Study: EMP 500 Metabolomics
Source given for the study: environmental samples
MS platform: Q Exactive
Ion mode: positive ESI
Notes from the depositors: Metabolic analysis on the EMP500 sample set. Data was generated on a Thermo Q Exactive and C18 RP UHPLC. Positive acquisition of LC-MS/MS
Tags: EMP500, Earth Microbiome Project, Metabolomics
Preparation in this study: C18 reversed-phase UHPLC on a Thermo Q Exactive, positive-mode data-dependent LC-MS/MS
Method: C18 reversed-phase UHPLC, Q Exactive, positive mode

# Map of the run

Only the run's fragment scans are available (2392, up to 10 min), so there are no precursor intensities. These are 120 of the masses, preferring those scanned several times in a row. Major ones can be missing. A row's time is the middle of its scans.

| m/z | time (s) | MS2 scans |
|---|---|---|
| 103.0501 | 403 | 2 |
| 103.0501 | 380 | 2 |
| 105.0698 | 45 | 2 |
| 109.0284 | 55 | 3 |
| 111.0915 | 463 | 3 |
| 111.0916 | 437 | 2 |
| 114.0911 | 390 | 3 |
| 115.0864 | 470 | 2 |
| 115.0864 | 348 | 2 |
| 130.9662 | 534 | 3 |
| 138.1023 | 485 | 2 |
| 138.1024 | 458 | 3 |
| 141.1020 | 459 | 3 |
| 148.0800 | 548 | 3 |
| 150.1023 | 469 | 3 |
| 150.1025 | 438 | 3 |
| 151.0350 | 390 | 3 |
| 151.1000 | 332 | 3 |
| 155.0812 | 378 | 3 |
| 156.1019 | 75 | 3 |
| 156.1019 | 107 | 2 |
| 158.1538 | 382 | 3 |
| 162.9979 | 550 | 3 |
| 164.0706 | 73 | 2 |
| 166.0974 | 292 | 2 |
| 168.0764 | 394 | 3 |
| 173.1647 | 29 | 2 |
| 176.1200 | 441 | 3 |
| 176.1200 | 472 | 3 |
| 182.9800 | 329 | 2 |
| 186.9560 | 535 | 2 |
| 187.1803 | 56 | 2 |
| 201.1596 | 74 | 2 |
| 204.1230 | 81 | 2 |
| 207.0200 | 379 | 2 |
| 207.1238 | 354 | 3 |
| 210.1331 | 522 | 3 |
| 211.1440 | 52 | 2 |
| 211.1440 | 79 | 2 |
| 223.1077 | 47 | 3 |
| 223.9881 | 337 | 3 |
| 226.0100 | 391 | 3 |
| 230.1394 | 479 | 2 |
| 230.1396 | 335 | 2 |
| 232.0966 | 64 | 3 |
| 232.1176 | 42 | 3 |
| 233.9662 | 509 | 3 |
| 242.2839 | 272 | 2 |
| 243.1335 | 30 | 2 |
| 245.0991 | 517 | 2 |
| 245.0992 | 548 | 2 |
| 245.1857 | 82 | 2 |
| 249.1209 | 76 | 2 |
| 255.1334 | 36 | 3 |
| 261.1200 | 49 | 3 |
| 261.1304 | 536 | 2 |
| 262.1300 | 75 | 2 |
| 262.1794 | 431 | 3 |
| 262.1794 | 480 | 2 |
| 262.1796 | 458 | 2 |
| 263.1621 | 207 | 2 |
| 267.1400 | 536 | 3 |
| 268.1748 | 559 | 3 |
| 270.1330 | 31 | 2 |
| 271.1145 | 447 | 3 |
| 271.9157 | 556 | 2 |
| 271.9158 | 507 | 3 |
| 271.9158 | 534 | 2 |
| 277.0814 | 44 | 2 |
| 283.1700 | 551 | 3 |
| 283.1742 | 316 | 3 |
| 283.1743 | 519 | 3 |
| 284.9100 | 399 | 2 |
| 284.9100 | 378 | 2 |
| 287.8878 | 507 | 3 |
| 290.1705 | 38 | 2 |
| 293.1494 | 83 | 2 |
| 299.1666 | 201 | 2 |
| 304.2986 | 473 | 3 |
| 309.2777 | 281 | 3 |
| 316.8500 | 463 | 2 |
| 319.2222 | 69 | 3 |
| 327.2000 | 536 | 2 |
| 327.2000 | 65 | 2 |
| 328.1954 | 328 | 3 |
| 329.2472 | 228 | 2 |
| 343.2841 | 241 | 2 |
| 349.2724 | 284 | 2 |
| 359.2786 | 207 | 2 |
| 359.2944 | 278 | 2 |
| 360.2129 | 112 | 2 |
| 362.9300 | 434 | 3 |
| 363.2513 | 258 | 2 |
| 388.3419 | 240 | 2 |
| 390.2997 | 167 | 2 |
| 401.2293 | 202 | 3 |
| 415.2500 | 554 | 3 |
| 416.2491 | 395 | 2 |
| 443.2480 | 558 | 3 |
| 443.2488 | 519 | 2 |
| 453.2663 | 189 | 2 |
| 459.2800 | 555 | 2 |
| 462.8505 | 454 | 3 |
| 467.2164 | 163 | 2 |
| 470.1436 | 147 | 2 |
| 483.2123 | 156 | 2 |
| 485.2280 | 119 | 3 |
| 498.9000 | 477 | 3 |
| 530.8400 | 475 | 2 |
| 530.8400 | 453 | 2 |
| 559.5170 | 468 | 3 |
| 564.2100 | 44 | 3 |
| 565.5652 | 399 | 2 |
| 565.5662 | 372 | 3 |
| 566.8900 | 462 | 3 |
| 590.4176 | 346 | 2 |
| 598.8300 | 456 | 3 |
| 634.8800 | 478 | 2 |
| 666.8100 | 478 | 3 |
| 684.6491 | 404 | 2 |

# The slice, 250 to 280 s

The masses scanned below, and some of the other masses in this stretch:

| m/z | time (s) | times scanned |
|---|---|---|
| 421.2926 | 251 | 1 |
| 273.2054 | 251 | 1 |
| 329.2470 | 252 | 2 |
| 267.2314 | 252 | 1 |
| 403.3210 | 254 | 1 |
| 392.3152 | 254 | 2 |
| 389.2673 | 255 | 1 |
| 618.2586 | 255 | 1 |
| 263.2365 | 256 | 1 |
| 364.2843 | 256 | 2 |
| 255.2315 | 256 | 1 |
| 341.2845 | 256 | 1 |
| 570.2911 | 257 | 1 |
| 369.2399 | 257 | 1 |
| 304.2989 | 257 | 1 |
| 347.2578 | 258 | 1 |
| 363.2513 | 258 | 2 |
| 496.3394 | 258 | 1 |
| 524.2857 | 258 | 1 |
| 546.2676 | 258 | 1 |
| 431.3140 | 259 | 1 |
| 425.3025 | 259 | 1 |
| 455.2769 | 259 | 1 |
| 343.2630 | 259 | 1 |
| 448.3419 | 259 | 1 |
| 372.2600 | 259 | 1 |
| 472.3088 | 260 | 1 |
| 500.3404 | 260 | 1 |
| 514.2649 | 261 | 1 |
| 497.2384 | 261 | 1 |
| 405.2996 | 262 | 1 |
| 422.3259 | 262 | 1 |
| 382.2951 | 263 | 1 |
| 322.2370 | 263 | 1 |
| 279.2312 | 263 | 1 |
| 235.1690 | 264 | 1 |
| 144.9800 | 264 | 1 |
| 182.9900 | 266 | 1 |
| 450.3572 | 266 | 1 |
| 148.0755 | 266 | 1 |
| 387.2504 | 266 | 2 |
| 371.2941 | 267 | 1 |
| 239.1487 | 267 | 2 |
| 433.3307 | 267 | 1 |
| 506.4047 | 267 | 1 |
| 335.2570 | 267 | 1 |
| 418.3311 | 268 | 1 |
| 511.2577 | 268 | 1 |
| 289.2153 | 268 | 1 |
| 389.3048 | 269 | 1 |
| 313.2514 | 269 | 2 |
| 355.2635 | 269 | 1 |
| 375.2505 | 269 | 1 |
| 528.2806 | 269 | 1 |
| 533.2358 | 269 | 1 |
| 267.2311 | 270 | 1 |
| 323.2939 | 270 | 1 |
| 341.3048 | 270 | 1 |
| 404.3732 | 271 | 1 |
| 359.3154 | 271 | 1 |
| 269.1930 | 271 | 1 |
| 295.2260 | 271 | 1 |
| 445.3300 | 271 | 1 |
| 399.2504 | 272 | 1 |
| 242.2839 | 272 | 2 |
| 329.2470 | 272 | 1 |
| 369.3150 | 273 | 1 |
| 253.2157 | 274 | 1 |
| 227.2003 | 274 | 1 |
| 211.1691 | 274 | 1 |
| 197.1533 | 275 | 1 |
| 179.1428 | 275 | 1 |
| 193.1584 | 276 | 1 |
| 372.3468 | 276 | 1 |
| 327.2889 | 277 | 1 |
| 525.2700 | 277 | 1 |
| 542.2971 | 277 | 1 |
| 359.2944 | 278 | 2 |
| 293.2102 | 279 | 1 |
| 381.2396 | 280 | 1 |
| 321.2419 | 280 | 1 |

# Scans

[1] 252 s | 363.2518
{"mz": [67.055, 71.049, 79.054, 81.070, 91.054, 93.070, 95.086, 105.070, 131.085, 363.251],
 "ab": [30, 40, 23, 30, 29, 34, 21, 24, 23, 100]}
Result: Ion formula C22H35O4+; adduct and structure open.
Peak assignments:
67.055: C5H7+
71.049: C4H7O+
79.054: C6H7+
81.070: C6H9+
91.054: C7H7+
93.070: C7H9+
95.086: C7H11+
105.070: C8H9+
131.085: C10H11+
363.251: C22H35O4+ (precursor)

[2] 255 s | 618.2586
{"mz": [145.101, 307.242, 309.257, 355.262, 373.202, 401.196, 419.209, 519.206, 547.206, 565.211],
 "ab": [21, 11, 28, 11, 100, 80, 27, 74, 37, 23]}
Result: By mass alone: 145.101 C11H13+.

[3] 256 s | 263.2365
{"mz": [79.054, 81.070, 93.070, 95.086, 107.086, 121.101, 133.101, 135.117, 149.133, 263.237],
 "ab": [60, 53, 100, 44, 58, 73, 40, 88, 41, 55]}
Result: Ion formula C18H31O+; adduct and structure open.
Peak assignments:
79.054: C6H7+
81.070: C6H9+
93.070: C7H9+
95.086: C7H11+
107.086: C8H11+
121.101: C9H13+
133.101: C10H13+
135.117: C10H15+
149.133: C11H17+
263.237: C18H31O+ (precursor)

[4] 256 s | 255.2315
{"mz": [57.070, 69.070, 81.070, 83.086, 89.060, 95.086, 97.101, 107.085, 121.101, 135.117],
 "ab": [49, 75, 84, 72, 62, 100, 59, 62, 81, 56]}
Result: Ion formula C16H31O2+; adduct and structure open. Class: Fatty Acyls.
Peak assignments:
57.070: C4H9+
69.070: C5H9+
81.070: C6H9+
83.086: C6H11+
95.086: C7H11+
97.101: C7H13+
107.085: C8H11+
121.101: C9H13+
135.117: C10H15+

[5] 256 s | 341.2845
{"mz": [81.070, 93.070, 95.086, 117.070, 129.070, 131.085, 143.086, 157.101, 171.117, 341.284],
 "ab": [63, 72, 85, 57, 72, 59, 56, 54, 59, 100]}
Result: Ion formula C24H37O+; adduct and structure open.
Peak assignments:
81.070: C6H9+
93.070: C7H9+
95.086: C7H11+
117.070: C9H9+
129.070: C10H9+
131.085: C10H11+
143.086: C11H11+
157.101: C12H13+
171.117: C13H15+
341.284: C24H37O+ (precursor)

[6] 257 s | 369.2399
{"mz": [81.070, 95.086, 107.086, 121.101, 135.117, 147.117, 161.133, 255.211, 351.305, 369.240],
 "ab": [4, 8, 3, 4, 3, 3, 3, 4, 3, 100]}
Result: Ion formula C24H33O3+; adduct and structure open.
Ranked candidates for C24H34O4 [M+H-H2O]+:
Bufalin, CC12CCC(O)CC1CCC1C2CCC2(C)C(c3ccc(=O)oc3)CCC12O, p=0.27
not listed, p=0.73
Peak assignments:
81.070: C6H9+
95.086: C7H11+
107.086: C8H11+
121.101: C9H13+
135.117: C10H15+
147.117: C11H15+
161.133: C12H17+
255.211: C19H27+
369.240: C24H33O3+ (precursor)

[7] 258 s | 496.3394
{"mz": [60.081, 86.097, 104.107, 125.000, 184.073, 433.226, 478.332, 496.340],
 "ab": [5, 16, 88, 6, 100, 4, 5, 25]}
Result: lysophosphatidylcholine; LPC 16:0; C24H50NO7P; [M+H]+.
Peak assignments:
60.081: C3H10N+
86.097: C5H12N+
104.107: C5H14NO+
125.000: C2H6O4P+
184.073: C5H15NO4P+
496.340: C24H51NO7P+ (precursor)

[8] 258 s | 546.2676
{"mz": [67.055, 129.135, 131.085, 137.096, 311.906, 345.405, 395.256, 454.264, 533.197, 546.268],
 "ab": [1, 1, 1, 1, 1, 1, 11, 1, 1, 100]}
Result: Formula candidates: C22H45NO12P+, score 0.13. By mass alone: 131.085 C10H11+, 67.055 C5H7+.

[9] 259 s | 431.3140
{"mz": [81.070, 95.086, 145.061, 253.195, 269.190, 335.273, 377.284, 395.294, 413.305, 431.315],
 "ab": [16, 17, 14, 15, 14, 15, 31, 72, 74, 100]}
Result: Level 3: related to the [M+H-2H2O]+ ion of 5beta-Bufol, CC(CCCC(C)(O)CO)C1CCC2C3C(O)CC4CC(O)CCC4(C)C3CC(O)C12C, with +O -H2 (+13.9793 Da). (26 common, 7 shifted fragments) Ion formula C27H43O4+. The formula is firmer than the structure.
Peak assignments:
95.086: C7H11+
253.195: C19H25+
269.190: C19H25O+
377.284: C27H37O+ loss of 3 H2O
395.294: C27H39O2+ loss of 2 H2O
413.305: C27H41O3+ loss of H2O
431.315: C27H43O4+ (precursor)

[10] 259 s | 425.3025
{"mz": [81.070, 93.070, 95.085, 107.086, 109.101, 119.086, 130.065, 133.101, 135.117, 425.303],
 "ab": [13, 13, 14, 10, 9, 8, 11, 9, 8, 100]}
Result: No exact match. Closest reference: enoxolone, CC1(C(=O)O)CCC2(C)CCC3(C)C(=CC(=O)C4C5(C)CCC(O)C(C)(C)C5CCC43C)C2C1 ([M+H-H2O]+ 453.3363), shifted by -28.0313 (-C2H4). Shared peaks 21, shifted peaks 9. Ion formula C28H41O3+. The link is tentative.
Peak assignments:
81.070: C6H9+
93.070: C7H9+
95.085: C7H11+
107.086: C8H11+
109.101: C8H13+
119.086: C9H11+
133.101: C10H13+
135.117: C10H15+
425.303: C28H41O3+ (precursor)

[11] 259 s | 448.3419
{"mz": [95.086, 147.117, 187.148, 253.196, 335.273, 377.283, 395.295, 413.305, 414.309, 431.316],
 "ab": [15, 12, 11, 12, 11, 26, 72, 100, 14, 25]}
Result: Ion C27H46NO4+, likely [M+NH4]+ of C27H42O4; structure open. Class: Steroids and steroid derivatives.
Peak assignments:
95.086: C7H11+
147.117: C11H15+
187.148: C14H19+
335.273: C25H35+
377.283: C27H37O+
395.295: C27H39O2+ loss of 2 H2O + NH3
413.305: C27H41O3+ loss of H2O + NH3
431.316: C27H43O4+ loss of NH3

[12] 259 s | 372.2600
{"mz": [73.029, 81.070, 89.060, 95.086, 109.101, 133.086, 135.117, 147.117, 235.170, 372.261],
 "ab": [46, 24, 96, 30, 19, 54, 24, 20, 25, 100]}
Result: By mass alone: 147.117 C11H15+, 135.117 C10H15+, 133.086 C6H13O3+, 109.101 C8H13+, 95.086 C7H11+, 89.060 C4H9O2+, 81.070 C6H9+, 73.029 C3H5O2+.

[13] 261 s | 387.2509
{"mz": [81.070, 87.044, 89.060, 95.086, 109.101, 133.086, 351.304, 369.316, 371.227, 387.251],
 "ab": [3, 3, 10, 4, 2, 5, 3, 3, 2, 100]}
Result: Tentative composition C22H36NaO4+. A better scan would help confirm this.
Peak assignments:
81.070: C6H9+
87.044: C4H7O2+
95.086: C7H11+
109.101: C8H13+
387.251: C22H36NaO4+ (precursor)

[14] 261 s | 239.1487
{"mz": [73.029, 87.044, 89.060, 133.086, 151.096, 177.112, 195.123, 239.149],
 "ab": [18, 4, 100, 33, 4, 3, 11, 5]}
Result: Ion formula C10H23O6+; adduct and structure open. Class: Organooxygen compounds.
Peak assignments:
73.029: C3H5O2+
87.044: C4H7O2+
89.060: C4H9O2+
133.086: C6H13O3+
195.123: C8H19O5+ loss of C2H4O
239.149: C10H23O6+ (precursor)

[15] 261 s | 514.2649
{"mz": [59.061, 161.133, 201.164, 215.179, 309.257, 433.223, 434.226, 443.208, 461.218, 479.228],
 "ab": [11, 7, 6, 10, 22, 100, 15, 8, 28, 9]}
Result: By mass alone: 161.133 C12H17+, 59.061 C2H7N2+.

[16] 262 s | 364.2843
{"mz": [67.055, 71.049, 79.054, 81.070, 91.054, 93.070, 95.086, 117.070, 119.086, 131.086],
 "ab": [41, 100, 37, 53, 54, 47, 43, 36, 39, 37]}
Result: Ion formula C22H38NO3+; adduct and structure open.
Peak assignments:
67.055: C5H7+
71.049: C4H7O+
79.054: C6H7+
81.070: C6H9+
91.054: C7H7+
93.070: C7H9+
95.086: C7H11+
117.070: C9H9+
119.086: C9H11+
131.086: C10H11+

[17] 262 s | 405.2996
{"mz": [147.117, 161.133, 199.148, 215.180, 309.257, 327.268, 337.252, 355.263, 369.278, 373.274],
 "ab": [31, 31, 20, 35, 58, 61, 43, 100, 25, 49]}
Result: [M+H]+ of methyl (3alpha)-3-hydroxy-12-oxocholan-24-oate (C25H40O4); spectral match. C12(C)CCC(O)CC1CCC1C2CC(=O)C2(C)C(C(C)CCC(=O)OC)CCC12.
Peak assignments:
147.117: C11H15+
161.133: C12H17+
199.148: C15H19+
215.180: C16H23+
309.257: C23H33+
327.268: C23H35O+ loss of C2H6O3
337.252: C24H33O+
355.263: C24H35O2+
369.278: C25H37O2+ loss of 2 H2O
373.274: C24H37O3+ loss of CH4O

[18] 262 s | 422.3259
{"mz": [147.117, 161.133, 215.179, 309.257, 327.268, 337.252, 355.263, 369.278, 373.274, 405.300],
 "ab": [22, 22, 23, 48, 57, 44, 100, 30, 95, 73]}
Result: Elutes with scan 17, and together they fit one molecule, C25H40O4, as [M+H]+ there and [M+NH4]+ here. The ion is then C25H44NO4+.
Peak assignments:
147.117: C11H15+
161.133: C12H17+
215.179: C16H23+
309.257: C23H33+
327.268: C23H35O+
337.252: C24H33O+
355.263: C24H35O2+
369.278: C25H37O2+ loss of 2 H2O + NH3
373.274: C24H37O3+
405.300: C25H41O4+ loss of NH3

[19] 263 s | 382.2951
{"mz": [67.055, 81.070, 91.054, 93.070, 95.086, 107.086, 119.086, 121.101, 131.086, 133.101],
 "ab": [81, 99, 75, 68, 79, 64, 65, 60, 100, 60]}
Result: Ion C22H40NO4+, likely [M+NH4]+ of C22H36O4; structure open.
Peak assignments:
67.055: C5H7+
81.070: C6H9+
91.054: C7H7+
93.070: C7H9+
95.086: C7H11+
107.086: C8H11+
119.086: C9H11+
121.101: C9H13+
131.086: C10H11+
133.101: C10H13+

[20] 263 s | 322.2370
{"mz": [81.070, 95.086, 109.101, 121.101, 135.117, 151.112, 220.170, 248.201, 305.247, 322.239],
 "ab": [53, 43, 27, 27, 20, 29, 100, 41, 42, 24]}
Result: Ion formula C19H32NO3+; adduct and structure open.
Peak assignments:
81.070: C6H9+
95.086: C7H11+
109.101: C8H13+
121.101: C9H13+
135.117: C10H15+
151.112: C10H15O+
220.170: C14H22NO+
248.201: C16H26NO+ loss of C3H6O2
322.239: C19H32NO3+ (precursor)

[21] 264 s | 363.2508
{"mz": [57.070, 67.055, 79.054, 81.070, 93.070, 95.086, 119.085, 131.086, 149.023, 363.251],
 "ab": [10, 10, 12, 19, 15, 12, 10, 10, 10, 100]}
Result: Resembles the [M+H]+ spectrum of Oxandrolone (CC12COC(=O)CC1CCC1C2CCC2(C)C1CCC2(C)O, m/z 307.2268); the precursor differs by +C3H4O. 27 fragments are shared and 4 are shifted. Ion C22H35O4+, neutral C22H34O4. The scaffold is a hypothesis.
Peak assignments:
67.055: C5H7+
79.054: C6H7+
81.070: C6H9+
93.070: C7H9+
95.086: C7H11+
119.085: C9H11+
131.086: C10H11+
363.251: C22H35O4+ (precursor)

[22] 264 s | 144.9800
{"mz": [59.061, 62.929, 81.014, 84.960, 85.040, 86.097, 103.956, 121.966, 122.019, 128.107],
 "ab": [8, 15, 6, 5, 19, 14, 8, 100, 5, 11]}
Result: No annotation.

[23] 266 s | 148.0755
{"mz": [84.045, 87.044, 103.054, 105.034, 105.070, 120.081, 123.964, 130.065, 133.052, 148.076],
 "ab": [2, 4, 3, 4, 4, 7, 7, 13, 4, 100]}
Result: [M+H]+ of C9H9NO; a weak lead is 3-methyl-2-oxindole, CC1C(O)=Nc2ccccc21 or something close to it. Class: Indoles and derivatives.
Ranked candidates for C9H9NO [M+H]+:
3-methyl-2-oxindole, CC1C(O)=Nc2ccccc21, p=0.30
2-isocyanato-1,3-dimethylbenzene, Cc1cccc(C)c1N=C=O, p=0.04
2,3-dimethylphenyl isocyanate, Cc1cccc(N=C=O)c1C, p=0.04
1-isocyanatoethylbenzene, CC(N=C=O)c1ccccc1, p=0.04
not listed, p=0.58
Peak assignments:
84.045: C4H6NO+ loss of C5H4
103.054: C8H7+ loss of CH3NO
105.034: C7H5O+ loss of C2H5N
105.070: C8H9+ loss of HNCO
120.081: C8H10N+ loss of CO
130.065: C9H8N+ loss of H2O
133.052: C8H7NO+•
148.076: C9H10NO+ (precursor)

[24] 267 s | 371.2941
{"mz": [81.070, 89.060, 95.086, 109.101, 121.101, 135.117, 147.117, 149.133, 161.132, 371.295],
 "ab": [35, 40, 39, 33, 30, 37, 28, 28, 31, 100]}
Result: Ion formula C25H39O2+; adduct and structure open.
Peak assignments:
81.070: C6H9+
95.086: C7H11+
109.101: C8H13+
121.101: C9H13+
135.117: C10H15+
147.117: C11H15+
149.133: C11H17+
161.132: C12H17+
371.295: C25H39O2+ (precursor)

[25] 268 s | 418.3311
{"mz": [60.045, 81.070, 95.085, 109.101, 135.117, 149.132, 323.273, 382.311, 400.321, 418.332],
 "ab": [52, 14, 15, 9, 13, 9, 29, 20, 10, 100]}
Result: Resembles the [M+H]+ spectrum of Lithocholyl Ethanolamine (CC(CCC(=O)NCCO)C1CCC2C3CCC4CC(O)CCC4(C)C3CCC12C, m/z 420.3472); the precursor differs by -H2. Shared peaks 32, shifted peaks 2. Formula C26H43NO3, [M+H]+. The scaffold is a hypothesis.
Peak assignments:
60.045: C2H6NO+
81.070: C6H9+
95.085: C7H11+
109.101: C8H13+
135.117: C10H15+
149.132: C11H17+
323.273: C24H35+
400.321: C26H42NO2+ loss of H2O
418.332: C26H44NO3+ (precursor)

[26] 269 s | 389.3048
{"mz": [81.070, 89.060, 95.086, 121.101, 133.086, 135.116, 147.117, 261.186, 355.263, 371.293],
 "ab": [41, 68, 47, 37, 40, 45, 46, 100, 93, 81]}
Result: Ion formula C25H41O3+; adduct and structure open. Class: Steroids and steroid derivatives.
Ranked candidates:
COC(=O)CCC(C)C1CCC2=C3CCC4CC(O)CCC4(C)C3CCC21C as [M+H]+, p=0.07
Methyl Deoxycholate, COC(=O)CCC(C)C1CCC2C3CCC4CC(O)CCC4(C)C3CC(O)C12C as [M+H-H2O]+, p=0.06
COC1CCC2(C)C(CCC3C2CC(O)C2(C)C(C(C)CCC(=O)O)CCC32)C1 as [M+H-H2O]+, p=0.05
COC(=O)CCC(C)C1CCC2C3CCC4C=CCCC4(C)C3CC(O)C12C as [M+H]+, p=0.04
not listed, p=0.78
Peak assignments:
81.070: C6H9+
95.086: C7H11+
121.101: C9H13+
135.116: C10H15+
147.117: C11H15+
261.186: C17H25O2+
355.263: C24H35O2+
371.293: C25H39O2+ loss of H2O

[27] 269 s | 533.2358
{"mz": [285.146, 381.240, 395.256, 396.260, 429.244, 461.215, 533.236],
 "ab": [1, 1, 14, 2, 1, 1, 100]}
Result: Ion C27H42NaO5S2+, likely [M+Na]+ of C27H42O5S2; structure open. Another ion of the same compound would help confirm this.
Peak assignments:
285.146: C16H22NaO3+
395.256: C24H36NaO3+
461.215: C24H38NaO3S2+ loss of C3H4O2
533.236: C27H42NaO5S2+ (precursor)

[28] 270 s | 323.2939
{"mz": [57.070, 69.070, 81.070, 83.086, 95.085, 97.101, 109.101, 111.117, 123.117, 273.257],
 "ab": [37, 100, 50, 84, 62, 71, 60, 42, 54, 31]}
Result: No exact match. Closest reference: FA 18:1;O methyl ester ([M+H-H2O]+ 295.2632), shifted by +28.0313 (+C2H4). (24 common, 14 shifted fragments) That gives C21H39O2+. Suggests C2H4 more (chain two carbons longer, or two methyls). Treat the relationship as a lead only.
Peak assignments:
57.070: C4H9+
69.070: C5H9+
81.070: C6H9+
83.086: C6H11+
95.085: C7H11+
97.101: C7H13+
109.101: C8H13+
111.117: C8H15+
123.117: C9H15+
273.257: C20H33+

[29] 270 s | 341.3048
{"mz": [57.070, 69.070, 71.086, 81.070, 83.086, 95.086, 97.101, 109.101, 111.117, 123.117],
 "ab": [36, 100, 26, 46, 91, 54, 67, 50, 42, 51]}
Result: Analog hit: Methyl 12-hydroxyoctadecanoate | CCCCCCC(O)CCCCCCCCCCC(=O)OC | [M+H]+ | delta +26.0157 | +C2H2. (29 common, 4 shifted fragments) So [M+H]+ of C21H40O3. Reads as C2H2 more (two carbons and a double bond). The scaffold is a hypothesis.
Peak assignments:
57.070: C4H9+
69.070: C5H9+
71.086: C5H11+
81.070: C6H9+
83.086: C6H11+
95.086: C7H11+
97.101: C7H13+
109.101: C8H13+
111.117: C8H15+
123.117: C9H15+

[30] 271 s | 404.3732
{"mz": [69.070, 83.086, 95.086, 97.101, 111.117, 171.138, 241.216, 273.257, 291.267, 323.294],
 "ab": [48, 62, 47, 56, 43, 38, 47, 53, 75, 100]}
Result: Ion C23H50NO4+, likely [M+NH4]+ of C23H46O4; structure open.
Peak assignments:
69.070: C5H9+
83.086: C6H11+
95.086: C7H11+
97.101: C7H13+
111.117: C8H15+
171.138: C10H19O2+
273.257: C20H33+
291.267: C20H35O+
323.294: C21H39O2+

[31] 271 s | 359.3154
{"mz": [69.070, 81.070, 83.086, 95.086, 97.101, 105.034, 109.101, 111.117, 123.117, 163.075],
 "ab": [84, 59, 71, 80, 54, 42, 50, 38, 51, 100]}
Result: Tentative composition C21H43O4+.
Peak assignments:
69.070: C5H9+
81.070: C6H9+
83.086: C6H11+
95.086: C7H11+
97.101: C7H13+
109.101: C8H13+
111.117: C8H15+
123.117: C9H15+

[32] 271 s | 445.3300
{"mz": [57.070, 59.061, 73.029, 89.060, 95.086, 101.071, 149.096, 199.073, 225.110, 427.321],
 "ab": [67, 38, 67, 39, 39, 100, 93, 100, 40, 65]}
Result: Tentative composition C28H45O4+.
Ranked candidates:
3beta,5alpha,9alpha-trihydroxyergosta-7,22-dien-6-one, CC(C)C(C)C=CC(C)C1CCC2C3=CC(=O)C4(O)CC(O)CCC4(C)C3(O)CCC21C as [M+H]+, p=0.15
ecraprost, CCCCCC(O)C=CC1C(CCCCCCC(=O)OCCCC)=C(OC(=O)CCC)CC1O as [M+H-2H2O]+, p=0.05
not listed, p=0.80
Peak assignments:
57.070: C4H9+
73.029: C3H5O2+
95.086: C7H11+
149.096: C10H13O+
427.321: C28H43O3+ loss of H2O

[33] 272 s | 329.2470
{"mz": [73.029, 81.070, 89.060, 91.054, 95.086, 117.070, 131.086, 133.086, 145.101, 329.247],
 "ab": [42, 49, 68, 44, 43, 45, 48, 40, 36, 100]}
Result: Ion formula C22H33O2+; adduct and structure open.
Peak assignments:
73.029: C3H5O2+
81.070: C6H9+
91.054: C7H7+
95.086: C7H11+
117.070: C9H9+
131.086: C10H11+
145.101: C11H13+
329.247: C22H33O2+ (precursor)

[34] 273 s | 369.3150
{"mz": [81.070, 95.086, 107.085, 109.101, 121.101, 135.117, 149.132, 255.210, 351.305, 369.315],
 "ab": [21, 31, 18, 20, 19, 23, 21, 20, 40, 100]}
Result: Ion formula C26H41O+; adduct and structure open. Class: Steroids and steroid derivatives.
Peak assignments:
81.070: C6H9+
95.086: C7H11+
107.085: C8H11+
109.101: C8H13+
121.101: C9H13+
135.117: C10H15+
149.132: C11H17+
255.210: C19H27+
351.305: C26H39+ loss of H2O
369.315: C26H41O+ (precursor)

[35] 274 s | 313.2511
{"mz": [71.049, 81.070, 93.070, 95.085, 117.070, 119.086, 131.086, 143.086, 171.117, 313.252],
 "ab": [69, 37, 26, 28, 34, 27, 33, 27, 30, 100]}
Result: Ion formula C22H33O+; adduct and structure open.
Peak assignments:
71.049: C4H7O+
81.070: C6H9+
93.070: C7H9+
95.085: C7H11+
117.070: C9H9+
119.086: C9H11+
131.086: C10H11+
143.086: C11H11+
171.117: C13H15+
313.252: C22H33O+ (precursor)

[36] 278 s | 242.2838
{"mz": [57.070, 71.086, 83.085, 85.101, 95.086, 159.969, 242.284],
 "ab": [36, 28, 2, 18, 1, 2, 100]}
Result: Ion formula C16H36N+; adduct and structure open. Class: Organonitrogen compounds.
Peak assignments:
57.070: C4H9+
71.086: C5H11+
83.085: C6H11+
85.101: C6H13+
242.284: C16H36N+ (precursor)

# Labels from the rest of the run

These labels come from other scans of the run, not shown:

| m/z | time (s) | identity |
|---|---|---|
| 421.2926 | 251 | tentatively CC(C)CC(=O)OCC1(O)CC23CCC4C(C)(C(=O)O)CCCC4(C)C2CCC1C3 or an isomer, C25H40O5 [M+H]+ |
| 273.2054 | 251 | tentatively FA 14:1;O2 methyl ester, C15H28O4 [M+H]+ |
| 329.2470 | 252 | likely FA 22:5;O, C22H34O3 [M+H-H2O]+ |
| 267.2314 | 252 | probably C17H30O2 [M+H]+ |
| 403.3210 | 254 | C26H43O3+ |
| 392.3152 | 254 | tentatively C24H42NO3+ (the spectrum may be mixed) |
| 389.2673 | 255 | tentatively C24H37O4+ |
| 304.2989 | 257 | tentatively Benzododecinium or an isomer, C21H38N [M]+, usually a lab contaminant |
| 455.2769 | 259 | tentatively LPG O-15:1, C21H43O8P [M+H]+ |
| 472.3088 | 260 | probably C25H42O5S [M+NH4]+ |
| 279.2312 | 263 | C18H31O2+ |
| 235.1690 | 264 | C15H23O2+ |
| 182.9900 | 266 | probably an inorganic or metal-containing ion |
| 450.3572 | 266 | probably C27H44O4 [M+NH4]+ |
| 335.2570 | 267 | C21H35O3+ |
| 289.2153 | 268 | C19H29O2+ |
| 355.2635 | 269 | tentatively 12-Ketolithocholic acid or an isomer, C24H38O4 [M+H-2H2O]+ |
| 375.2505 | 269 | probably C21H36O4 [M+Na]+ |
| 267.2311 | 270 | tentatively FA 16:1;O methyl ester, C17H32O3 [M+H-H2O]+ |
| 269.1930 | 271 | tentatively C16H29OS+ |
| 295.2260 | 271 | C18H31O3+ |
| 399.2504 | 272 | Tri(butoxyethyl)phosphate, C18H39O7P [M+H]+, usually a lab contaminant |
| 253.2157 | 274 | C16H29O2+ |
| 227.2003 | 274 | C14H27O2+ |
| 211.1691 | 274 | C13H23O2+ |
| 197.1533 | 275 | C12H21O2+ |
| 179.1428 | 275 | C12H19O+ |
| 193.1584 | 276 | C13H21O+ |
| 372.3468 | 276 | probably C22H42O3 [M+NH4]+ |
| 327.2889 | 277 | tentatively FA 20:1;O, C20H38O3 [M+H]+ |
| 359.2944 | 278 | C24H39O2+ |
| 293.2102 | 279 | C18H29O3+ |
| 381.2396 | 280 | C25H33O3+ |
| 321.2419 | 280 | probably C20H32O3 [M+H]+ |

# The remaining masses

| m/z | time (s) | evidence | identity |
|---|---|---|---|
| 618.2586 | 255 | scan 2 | no label |
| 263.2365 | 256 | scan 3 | C18H31O+ |
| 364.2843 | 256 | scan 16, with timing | probably [M+NH4]+ of the molecule that gives 329.2470 (likely FA 22:5;O) |
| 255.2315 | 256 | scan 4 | C16H31O2+ |
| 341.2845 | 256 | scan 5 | C24H37O+ |
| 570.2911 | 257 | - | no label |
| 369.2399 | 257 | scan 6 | C24H33O3+ |
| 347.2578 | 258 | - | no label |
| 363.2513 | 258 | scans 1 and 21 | probably C22H34O4 [M+H]+ |
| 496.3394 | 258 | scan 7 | LPC 16:0, C24H50NO7P [M+H]+ |
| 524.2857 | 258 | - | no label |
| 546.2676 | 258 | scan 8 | no label |
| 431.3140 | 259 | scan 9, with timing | probably [M+H]+ of the molecule that gives 448.3419 (C27H42O4) |
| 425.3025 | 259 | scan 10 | C28H41O3+ |
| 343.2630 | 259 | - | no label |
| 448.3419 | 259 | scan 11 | probably C27H42O4 [M+NH4]+ |
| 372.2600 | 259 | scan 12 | no label |
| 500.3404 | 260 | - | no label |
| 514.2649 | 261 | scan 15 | no label |
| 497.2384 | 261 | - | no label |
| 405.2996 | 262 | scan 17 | putatively methyl (3alpha)-3-hydroxy-12-oxocholan-24-oate, C25H40O4 [M+H]+ |
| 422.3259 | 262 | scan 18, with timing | probably [M+NH4]+ of the molecule that gives 405.2996 (C25H40O4) |
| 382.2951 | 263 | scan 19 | probably C22H36O4 [M+NH4]+ |
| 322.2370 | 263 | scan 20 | C19H32NO3+ |
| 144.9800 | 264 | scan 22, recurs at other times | no label (perhaps background, or a peak's tail) |
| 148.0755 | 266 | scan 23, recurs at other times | tentatively 3-methyl-2-oxindole or an isomer, C9H9NO [M+H]+ (perhaps background, or a peak's tail) |
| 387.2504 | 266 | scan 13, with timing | probably [M+Na]+ of the molecule that gives 382.2951 (C22H36O4) |
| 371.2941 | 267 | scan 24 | C25H39O2+ |
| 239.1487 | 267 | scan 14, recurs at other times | C10H23O6+ (perhaps background, or a peak's tail) |
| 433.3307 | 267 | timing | probably [M+H]+ of the molecule that gives 450.3572 (C27H44O4) |
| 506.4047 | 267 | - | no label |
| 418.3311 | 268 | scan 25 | probably C26H43NO3 [M+H]+ |
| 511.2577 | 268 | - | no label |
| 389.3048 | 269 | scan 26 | C25H41O3+ |
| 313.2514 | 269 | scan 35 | C22H33O+ |
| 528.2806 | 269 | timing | probably [M+NH4]+ of the molecule that gives 533.2358 (C27H42O5S2) |
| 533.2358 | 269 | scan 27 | probably C27H42O5S2 [M+Na]+ |
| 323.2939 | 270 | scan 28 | C21H39O2+ |
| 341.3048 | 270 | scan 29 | probably C21H40O3 [M+H]+ |
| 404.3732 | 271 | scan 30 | probably C23H46O4 [M+NH4]+ |
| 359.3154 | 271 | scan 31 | tentatively C21H43O4+ |
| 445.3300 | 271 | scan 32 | tentatively C28H45O4+ |
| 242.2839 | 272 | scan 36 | C16H36N+ |
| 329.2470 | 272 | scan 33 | C22H33O2+ |
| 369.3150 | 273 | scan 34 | C26H41O+ |
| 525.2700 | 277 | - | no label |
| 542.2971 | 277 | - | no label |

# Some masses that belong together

- At 252 s, 2 masses probably come from one molecule, likely FA 22:5;O (C22H34O3): 329.2470 [M+H-H2O]+ and 364.2843 [M+NH4]+.
- At 259 s, 2 masses probably come from one molecule, C27H42O4: 448.3419 [M+NH4]+ and 431.3140 [M+H]+.
- At 262 s, 2 masses probably come from one molecule, putatively methyl (3alpha)-3-hydroxy-12-oxocholan-24-oate (C25H40O4): 405.2996 [M+H]+ and 422.3259 [M+NH4]+.
- At 263 s, 2 masses probably come from one molecule, C22H36O4: 382.2951 [M+NH4]+ and 387.2504 [M+Na]+.
- At 266 s, 2 masses probably come from one molecule, C27H44O4: 450.3572 [M+NH4]+ and 433.3307 [M+H]+.
- At 269 s, 2 masses probably come from one molecule, C27H42O5S2: 533.2358 [M+Na]+ and 528.2806 [M+NH4]+.